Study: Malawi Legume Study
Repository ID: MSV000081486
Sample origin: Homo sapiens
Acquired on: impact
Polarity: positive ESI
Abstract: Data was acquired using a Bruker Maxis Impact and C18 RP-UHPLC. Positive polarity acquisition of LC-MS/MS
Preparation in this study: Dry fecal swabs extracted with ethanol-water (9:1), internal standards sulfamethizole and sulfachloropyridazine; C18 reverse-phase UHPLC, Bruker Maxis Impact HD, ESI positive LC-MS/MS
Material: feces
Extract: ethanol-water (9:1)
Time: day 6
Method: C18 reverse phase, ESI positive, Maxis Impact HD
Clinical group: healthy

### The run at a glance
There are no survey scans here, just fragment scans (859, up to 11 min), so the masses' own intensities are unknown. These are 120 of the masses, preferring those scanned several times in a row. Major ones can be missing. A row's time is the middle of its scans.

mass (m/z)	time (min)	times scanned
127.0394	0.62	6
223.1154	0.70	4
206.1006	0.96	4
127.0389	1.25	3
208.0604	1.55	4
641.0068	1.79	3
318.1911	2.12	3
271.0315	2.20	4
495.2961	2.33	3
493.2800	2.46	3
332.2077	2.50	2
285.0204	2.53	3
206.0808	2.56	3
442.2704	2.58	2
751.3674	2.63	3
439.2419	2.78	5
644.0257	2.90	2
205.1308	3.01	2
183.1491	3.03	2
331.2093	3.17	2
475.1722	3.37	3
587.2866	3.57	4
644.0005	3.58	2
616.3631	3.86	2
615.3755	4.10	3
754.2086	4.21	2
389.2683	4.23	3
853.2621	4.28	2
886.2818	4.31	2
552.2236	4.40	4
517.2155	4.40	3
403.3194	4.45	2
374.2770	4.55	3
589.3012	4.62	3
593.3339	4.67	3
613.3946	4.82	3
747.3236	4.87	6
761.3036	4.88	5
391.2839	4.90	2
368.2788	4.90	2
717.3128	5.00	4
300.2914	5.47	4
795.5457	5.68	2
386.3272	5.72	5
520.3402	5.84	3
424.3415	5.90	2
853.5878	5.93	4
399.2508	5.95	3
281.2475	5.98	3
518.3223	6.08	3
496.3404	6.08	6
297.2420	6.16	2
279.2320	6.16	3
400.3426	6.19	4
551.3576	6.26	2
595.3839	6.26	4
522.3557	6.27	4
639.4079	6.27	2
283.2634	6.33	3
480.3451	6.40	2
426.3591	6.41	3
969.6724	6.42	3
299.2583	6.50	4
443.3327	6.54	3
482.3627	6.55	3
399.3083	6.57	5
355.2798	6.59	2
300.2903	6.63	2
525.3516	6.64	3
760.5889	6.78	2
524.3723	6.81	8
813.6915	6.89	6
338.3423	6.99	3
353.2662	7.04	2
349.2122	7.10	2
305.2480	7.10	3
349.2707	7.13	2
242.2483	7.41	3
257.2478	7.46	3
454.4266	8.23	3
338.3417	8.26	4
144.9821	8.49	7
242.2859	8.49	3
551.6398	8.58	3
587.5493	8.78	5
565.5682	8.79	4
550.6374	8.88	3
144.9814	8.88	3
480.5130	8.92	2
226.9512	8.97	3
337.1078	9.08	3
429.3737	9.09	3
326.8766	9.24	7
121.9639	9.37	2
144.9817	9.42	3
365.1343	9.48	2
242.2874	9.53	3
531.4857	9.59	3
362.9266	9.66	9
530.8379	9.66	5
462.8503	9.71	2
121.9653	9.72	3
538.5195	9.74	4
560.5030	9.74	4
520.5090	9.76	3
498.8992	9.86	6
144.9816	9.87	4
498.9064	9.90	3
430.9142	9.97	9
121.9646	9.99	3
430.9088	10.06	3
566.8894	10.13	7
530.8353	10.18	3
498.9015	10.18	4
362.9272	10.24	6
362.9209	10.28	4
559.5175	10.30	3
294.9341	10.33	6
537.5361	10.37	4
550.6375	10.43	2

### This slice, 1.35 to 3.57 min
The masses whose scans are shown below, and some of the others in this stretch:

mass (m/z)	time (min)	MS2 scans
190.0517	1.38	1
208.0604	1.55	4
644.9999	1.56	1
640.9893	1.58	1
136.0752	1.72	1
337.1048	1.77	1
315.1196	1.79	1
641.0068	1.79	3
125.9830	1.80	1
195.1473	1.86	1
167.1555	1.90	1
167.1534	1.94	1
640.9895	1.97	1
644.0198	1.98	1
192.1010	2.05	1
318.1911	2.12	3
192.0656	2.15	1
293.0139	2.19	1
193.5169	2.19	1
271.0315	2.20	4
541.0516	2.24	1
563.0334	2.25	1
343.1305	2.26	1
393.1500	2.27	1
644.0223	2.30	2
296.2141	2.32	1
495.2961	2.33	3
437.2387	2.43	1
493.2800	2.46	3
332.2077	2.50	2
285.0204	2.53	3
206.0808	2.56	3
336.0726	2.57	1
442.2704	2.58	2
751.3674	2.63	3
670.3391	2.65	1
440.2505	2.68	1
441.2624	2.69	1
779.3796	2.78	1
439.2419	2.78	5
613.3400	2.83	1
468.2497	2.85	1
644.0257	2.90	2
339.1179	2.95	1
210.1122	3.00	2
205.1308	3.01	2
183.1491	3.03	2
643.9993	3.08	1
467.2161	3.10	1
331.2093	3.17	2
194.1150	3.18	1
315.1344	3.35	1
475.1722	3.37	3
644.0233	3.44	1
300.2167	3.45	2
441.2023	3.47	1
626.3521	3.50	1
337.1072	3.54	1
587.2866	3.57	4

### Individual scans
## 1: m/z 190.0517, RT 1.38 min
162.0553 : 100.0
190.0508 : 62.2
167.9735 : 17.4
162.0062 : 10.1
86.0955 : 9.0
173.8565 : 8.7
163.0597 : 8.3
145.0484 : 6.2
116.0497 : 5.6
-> Tentatively Kynurenic acid, O=C(O)c1cc(=O)c2ccccc2[nH]1 (C10H7NO3, [M+H]+). A better scan would help confirm this.
Fragment ions: 116.0497: C8H6N+ loss of C2H2O3 | 162.0553: C9H8NO2+ loss of CO | 190.0508: C10H8NO3+ precursor
Candidates for C10H7NO3 [M+H]+, with the chance of each: Kynurenic acid, O=C(O)c1cc(=O)c2ccccc2[nH]1 55% | other 45%

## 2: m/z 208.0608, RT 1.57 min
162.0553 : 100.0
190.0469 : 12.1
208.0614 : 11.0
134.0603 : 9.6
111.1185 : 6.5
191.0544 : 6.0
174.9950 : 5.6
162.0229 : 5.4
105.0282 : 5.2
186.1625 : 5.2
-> Ion C10H10NO4+, likely [M+H]+ of C10H9NO4; structure open. A better scan would help confirm this.
Fragment ions: 134.0603: C8H8NO+ loss of C2H2O3 | 162.0553: C9H8NO2+ loss of CH2O2 | 208.0614: C10H10NO4+ precursor

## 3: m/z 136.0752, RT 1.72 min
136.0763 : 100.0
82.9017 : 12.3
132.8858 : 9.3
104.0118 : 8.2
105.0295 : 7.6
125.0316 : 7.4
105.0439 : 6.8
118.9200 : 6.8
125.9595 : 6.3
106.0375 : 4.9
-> Ion formula C8H10NO+; adduct and structure open. A better scan would help confirm this.

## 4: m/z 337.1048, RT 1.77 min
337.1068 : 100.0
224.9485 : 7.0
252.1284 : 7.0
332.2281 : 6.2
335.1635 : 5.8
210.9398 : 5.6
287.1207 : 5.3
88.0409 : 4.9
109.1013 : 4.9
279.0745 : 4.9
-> Ion formula C18H18NaO5+; adduct and structure open. Another ion of the same compound would help confirm this.

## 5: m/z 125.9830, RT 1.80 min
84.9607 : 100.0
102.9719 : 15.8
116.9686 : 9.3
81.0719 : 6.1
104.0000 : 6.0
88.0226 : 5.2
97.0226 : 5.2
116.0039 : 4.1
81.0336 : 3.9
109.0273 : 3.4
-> Likely inorganic or metal-containing ion.

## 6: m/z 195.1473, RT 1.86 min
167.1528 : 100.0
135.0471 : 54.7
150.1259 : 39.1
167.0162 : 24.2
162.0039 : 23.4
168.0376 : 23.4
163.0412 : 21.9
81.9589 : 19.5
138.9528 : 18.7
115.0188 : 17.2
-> Precursor loses CO to 167.1528, CH3NO to 150.1259.

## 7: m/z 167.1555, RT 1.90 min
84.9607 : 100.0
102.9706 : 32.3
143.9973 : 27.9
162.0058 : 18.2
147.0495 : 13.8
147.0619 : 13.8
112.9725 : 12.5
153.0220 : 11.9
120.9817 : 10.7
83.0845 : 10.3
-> Likely inorganic or metal-containing ion. A better scan would help confirm this.

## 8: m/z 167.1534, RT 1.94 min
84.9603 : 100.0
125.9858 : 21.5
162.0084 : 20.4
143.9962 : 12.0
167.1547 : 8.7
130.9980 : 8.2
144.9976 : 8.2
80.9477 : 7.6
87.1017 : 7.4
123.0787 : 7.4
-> Likely inorganic or metal-containing ion. A better scan would help confirm this.

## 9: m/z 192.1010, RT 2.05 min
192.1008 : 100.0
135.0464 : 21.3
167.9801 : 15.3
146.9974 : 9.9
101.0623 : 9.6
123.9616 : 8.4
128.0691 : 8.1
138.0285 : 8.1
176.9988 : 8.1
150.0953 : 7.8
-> Best ion formula, uncertain: C11H14NO2+. A better scan would help confirm this.

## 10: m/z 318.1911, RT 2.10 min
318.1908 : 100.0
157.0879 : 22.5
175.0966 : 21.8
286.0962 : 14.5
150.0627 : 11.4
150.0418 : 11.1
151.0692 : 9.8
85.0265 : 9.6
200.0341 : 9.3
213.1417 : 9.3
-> Ion formula C15H28NO6+; adduct and structure open. A better scan would help confirm this.

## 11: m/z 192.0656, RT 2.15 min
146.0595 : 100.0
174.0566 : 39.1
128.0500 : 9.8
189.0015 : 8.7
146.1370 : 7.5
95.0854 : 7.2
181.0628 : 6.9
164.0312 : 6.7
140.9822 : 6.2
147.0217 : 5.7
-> Tentatively (2-oxo-2,3-dihydro-1H-indol-3-yl)acetic acid, O=C(O)CC1C(O)=Nc2ccccc21 (C10H9NO3, [M+H]+). A better scan would help confirm this.
Fragment ions: 128.0500: C9H6N+ loss of CH2O2 + H2O | 146.0595: C9H8NO+ loss of CH2O2
Candidates for C10H9NO3 [M+H]+, with the chance of each: (2-oxo-2,3-dihydro-1H-indol-3-yl)acetic acid, O=C(O)CC1C(O)=Nc2ccccc21 57% | 5-hydroxyindole-3-acetic acid, O=C(O)Cc1c[nH]c2ccc(O)cc12 4% | other 39%

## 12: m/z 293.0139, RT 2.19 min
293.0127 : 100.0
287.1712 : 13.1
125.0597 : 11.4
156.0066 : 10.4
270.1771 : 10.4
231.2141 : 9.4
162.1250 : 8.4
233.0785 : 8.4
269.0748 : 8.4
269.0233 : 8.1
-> Best ion formula, uncertain: C9H10N4NaO2S2+. A better scan would help confirm this.

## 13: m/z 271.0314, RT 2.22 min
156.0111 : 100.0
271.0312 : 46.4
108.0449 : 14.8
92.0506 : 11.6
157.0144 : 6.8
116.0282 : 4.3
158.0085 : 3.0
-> Neutral formula C9H10N4O2S2 ([M+H]+); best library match sulfamethizole, SMILES Cc1nnc(NS(=O)(=O)c2ccc(N)cc2)s1.
Fragment ions: 92.0506: C6H6N+ | 108.0449: C6H6NO+ | 116.0282: C3H6N3S+ | 156.0111: C6H6NO2S+ | 158.0085: C6H8NS2+ | 271.0312: C9H11N4O2S2+ precursor

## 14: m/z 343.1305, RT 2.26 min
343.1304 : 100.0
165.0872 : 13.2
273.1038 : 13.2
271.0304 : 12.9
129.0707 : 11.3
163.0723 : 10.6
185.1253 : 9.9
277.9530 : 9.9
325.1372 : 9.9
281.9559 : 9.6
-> Best ion formula, uncertain: C18H19N2O5+. A better scan would help confirm this.

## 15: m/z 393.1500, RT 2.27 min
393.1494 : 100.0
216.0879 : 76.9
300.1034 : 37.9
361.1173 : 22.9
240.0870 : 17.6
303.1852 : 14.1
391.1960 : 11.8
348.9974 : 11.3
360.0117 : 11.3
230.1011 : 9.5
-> Best ion formula, uncertain: C16H21N6O6+. A better scan would help confirm this.

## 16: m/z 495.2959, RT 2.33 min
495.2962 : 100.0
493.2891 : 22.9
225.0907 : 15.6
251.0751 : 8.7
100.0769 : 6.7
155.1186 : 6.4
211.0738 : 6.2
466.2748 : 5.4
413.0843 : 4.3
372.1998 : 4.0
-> Ion formula C28H39N4O4+; adduct and structure open. A better scan would help confirm this.

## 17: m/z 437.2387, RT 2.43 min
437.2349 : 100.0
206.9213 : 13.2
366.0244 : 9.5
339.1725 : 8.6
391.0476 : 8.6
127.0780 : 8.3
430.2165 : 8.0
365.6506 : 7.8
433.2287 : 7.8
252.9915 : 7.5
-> Best ion formula, uncertain: C18H38NaO10+. Another ion of the same compound would help confirm this.

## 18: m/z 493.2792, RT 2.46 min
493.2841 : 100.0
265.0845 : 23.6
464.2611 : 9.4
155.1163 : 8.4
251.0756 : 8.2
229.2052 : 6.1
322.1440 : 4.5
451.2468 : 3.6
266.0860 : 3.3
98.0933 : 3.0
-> Tentatively O=C1C2c3cc(ccc3OC2c2ccc(O)cc2)C2CC(O)=NCCCN1CCCCNCCCN2 or a related isomer (C28H36N4O4, [M+H]+). A better scan would help confirm this.
Fragment ions: 251.0756: C10H11N4O4+ | 322.1440: C20H20NO3+ | 493.2841: C28H37N4O4+ precursor
Candidates for C28H36N4O4 [M+H]+, with the chance of each: O=C1C2c3cc(ccc3OC2c2ccc(O)cc2)C2CC(O)=NCCCN1CCCCNCCCN2 34% | O=C1CC2NCCCNCCCCN(CCCN1)C(=O)C1c3c(cccc32)OC1c1ccc(O)cc1 10% | O=C1CC2NCCCNCCCCN(CCCN1)C(=O)C=Cc1ccc(O)c(c1)Oc1ccc2cc1 5% | other 51%

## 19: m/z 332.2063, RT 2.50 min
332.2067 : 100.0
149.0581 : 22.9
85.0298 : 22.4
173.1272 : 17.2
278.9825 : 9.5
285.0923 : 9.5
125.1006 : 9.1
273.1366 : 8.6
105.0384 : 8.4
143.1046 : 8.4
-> Best ion formula, uncertain: C16H30NO6+. A better scan would help confirm this.

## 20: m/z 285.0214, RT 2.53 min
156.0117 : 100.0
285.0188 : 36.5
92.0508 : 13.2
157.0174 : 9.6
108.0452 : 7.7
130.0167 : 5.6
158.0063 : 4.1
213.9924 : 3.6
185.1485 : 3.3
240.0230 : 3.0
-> [M+H]+ of C10H9ClN4O2S, probably Sulfachloropyridazine, Nc1ccc(S(=O)(=O)Nc2ccc(Cl)nn2)cc1.
Fragment ions: 92.0508: C6H6N+ | 108.0452: C6H6NO+ | 130.0167: C4H5ClN3+ | 156.0117: C6H6NO2S+ | 285.0188: C10H10ClN4O2S+ precursor
Candidates for C10H9ClN4O2S [M+H]+, with the chance of each: Sulfachloropyridazine, Nc1ccc(S(=O)(=O)Nc2ccc(Cl)nn2)cc1 86% | Sulfaclozine, Nc1ccc(S(=O)(=O)Nc2cncc(Cl)n2)cc1 4% | other 10%

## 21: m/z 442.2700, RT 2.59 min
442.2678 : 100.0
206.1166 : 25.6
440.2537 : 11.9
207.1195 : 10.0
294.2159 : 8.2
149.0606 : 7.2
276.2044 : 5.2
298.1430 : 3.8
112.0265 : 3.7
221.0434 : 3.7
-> Best ion formula, uncertain: C25H36N3O4+.
Fragment ions: 149.0606: C9H9O2+ | 206.1166: C12H16NO2+ | 294.2159: C16H28N3O2+ | 298.1430: C18H20NO3+ | 442.2678: C25H36N3O4+ precursor

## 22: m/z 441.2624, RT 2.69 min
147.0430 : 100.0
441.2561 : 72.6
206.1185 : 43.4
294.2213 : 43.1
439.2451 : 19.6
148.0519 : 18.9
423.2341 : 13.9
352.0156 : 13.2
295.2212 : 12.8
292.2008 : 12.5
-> Unassigned.

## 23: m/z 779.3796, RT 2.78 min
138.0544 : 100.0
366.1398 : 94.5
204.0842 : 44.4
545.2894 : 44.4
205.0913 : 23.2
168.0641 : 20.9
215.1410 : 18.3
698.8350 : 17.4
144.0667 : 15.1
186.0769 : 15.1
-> Unknown.

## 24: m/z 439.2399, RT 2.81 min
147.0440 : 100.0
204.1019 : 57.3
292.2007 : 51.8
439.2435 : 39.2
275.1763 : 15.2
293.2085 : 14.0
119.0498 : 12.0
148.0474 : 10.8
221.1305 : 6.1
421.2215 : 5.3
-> Tentatively Dicoumaroyl Spermidine, O=C(C=Cc1ccc(O)cc1)NCCCCNCCCNC(=O)C=Cc1ccc(O)cc1 or a related isomer (C25H31N3O4, [M+H]+). What was isolated is the M+1 isotope of that ion.

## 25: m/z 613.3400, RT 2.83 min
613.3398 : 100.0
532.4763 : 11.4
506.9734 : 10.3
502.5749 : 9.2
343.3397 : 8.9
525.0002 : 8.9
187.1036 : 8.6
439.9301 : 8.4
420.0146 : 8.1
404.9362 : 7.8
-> Ion formula C26H54NaO14+; adduct and structure open. Another ion of the same compound would help confirm this.

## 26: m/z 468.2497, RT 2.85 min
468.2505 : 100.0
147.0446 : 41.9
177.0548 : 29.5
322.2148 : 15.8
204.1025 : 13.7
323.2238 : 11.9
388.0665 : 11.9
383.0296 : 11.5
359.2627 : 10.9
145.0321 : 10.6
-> Ion C26H34N3O5+, likely [M+H]+ of C26H33N3O5; structure open.

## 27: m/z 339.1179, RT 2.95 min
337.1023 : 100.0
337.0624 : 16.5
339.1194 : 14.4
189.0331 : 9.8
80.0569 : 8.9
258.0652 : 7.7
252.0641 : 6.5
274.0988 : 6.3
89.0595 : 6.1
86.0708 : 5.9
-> Best ion formula, uncertain: C18H20NaO5+. Another ion of the same compound would help confirm this.

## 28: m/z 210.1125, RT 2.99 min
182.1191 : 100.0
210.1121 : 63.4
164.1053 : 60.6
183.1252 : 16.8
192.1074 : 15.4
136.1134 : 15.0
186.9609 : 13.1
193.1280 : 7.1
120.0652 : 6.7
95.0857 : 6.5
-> Ion formula C11H16NO3+; adduct and structure open. A better scan would help confirm this.
Fragment ions: 95.0857: C7H11+ | 120.0652: C4H10NO3+ loss of C7H6 | 136.1134: C9H14N+ loss of C2H2O3 | 182.1191: C10H16NO2+ loss of CO | 210.1121: C11H16NO3+ precursor

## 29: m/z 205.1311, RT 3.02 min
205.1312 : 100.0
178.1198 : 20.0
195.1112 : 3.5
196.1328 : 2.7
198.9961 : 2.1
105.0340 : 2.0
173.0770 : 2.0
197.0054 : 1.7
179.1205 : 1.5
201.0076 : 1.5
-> Ion formula C10H18N2NaO+; adduct and structure open. A better scan would help confirm this.
Fragment ions: 105.0340: C7H5O+ | 178.1198: C9H17NNaO+ loss of HCN | 205.1312: C10H18N2NaO+ precursor

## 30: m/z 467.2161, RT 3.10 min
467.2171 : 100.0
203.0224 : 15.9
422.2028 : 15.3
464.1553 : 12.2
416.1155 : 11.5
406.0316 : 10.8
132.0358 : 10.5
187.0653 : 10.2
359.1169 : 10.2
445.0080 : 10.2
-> Best ion formula, uncertain: C24H32N2NaO6+. Another ion of the same compound would help confirm this.

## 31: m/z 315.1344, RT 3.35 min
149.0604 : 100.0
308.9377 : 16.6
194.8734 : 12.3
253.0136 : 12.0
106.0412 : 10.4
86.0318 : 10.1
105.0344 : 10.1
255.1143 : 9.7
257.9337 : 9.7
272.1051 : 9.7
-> Ion C17H19N2O4+, likely [M+H]+ of C17H18N2O4; structure open.
Fragment ions: 105.0344: C7H5O+ | 149.0604: C9H9O2+ | 255.1143: C15H15N2O2+ loss of C2H4O2

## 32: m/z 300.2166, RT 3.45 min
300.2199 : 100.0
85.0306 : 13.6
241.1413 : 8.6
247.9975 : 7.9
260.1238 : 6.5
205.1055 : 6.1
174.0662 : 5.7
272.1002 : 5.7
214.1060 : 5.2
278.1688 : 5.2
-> No annotation.

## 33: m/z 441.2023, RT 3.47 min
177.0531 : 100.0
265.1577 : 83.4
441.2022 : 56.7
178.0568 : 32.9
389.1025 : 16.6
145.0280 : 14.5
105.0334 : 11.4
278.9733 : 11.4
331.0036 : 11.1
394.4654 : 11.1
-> Ion formula C24H29N2O6+; adduct and structure open.

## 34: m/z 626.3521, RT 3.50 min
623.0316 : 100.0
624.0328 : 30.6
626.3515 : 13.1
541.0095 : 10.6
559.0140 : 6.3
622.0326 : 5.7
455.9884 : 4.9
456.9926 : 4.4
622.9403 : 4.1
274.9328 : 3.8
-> Best ion formula, uncertain: C30H53NNaO11+. Another ion of the same compound would help confirm this. Much of the strong signal is not assigned to this ion.

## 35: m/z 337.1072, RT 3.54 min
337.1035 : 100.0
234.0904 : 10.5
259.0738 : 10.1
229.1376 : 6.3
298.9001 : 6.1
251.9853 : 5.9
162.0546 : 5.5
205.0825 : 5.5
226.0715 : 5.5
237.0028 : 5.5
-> Ion formula C18H18NaO5+; adduct and structure open. Another ion of the same compound would help confirm this.

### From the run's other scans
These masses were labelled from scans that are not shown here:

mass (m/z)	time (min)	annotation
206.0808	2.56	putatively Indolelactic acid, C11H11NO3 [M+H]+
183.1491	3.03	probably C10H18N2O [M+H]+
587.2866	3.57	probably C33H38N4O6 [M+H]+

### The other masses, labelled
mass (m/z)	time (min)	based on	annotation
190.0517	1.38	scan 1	tentatively Kynurenic acid, C10H7NO3 [M+H]+
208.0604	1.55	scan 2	probably C10H9NO4 [M+H]+
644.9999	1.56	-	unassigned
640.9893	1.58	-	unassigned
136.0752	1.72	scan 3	probably C8H10NO+
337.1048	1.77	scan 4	probably C18H18NaO5+
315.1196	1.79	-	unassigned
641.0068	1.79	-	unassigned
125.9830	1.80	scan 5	probably an inorganic or metal-containing ion
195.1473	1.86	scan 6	unassigned
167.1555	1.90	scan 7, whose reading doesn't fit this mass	unassigned
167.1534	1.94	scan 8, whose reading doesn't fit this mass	unassigned
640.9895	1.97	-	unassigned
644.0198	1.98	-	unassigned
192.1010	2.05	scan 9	tentatively C11H14NO2+
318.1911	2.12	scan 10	probably C15H28NO6+
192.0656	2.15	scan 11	tentatively (2-oxo-2,3-dihydro-1H-indol-3-yl)acetic acid, C10H9NO3 [M+H]+
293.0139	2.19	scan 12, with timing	probably [M+Na]+ of the molecule that gives 271.0315 (putatively sulfamethizole), often an added standard
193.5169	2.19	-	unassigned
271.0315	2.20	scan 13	putatively sulfamethizole, C9H10N4O2S2 [M+H]+, often an added standard
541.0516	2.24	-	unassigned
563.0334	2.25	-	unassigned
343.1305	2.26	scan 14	tentatively C18H19N2O5+
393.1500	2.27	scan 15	tentatively C16H21N6O6+
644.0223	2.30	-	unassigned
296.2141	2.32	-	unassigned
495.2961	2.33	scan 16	probably C28H39N4O4+
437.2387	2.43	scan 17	tentatively C18H38NaO10+
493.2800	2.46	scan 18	tentatively O=C1C2c3cc(ccc3OC2c2ccc(O)cc2)C2CC(O)=NCCCN1CCCCNCCCN2 or an isomer, C28H36N4O4 [M+H]+
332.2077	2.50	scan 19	tentatively C16H30NO6+
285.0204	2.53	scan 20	likely Sulfachloropyridazine, C10H9ClN4O2S [M+H]+, often an added standard
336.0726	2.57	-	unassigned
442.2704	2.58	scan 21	tentatively C25H36N3O4+
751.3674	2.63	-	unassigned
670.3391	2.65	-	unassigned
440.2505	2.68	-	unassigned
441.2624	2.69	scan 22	unassigned
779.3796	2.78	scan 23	unassigned
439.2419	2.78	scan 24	perhaps an isotope peak of C25H32N3O4+
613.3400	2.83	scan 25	probably C26H54NaO14+
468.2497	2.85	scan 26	probably C26H33N3O5 [M+H]+
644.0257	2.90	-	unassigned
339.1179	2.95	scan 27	tentatively C18H20NaO5+
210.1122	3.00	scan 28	probably C11H16NO3+
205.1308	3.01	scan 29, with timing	probably [M+Na]+ of the molecule that gives 183.1491 (C10H18N2O)
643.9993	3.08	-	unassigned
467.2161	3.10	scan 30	tentatively C24H32N2NaO6+
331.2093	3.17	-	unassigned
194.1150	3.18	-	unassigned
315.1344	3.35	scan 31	probably C17H18N2O4 [M+H]+
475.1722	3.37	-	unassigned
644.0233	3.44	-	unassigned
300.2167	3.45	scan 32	unassigned
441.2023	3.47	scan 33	probably C24H29N2O6+
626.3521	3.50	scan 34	tentatively C30H53NNaO11+ (the spectrum may be mixed)
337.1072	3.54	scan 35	probably C18H18NaO5+

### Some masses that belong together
- At 2.20 min, 2 masses probably come from one molecule, putatively sulfamethizole (C9H10N4O2S2), often an added standard: 271.0315 [M+H]+ and 293.0139 [M+Na]+.
- At 3.03 min, 2 masses probably come from one molecule, C10H18N2O: 183.1491 [M+H]+ and 205.1308 [M+Na]+.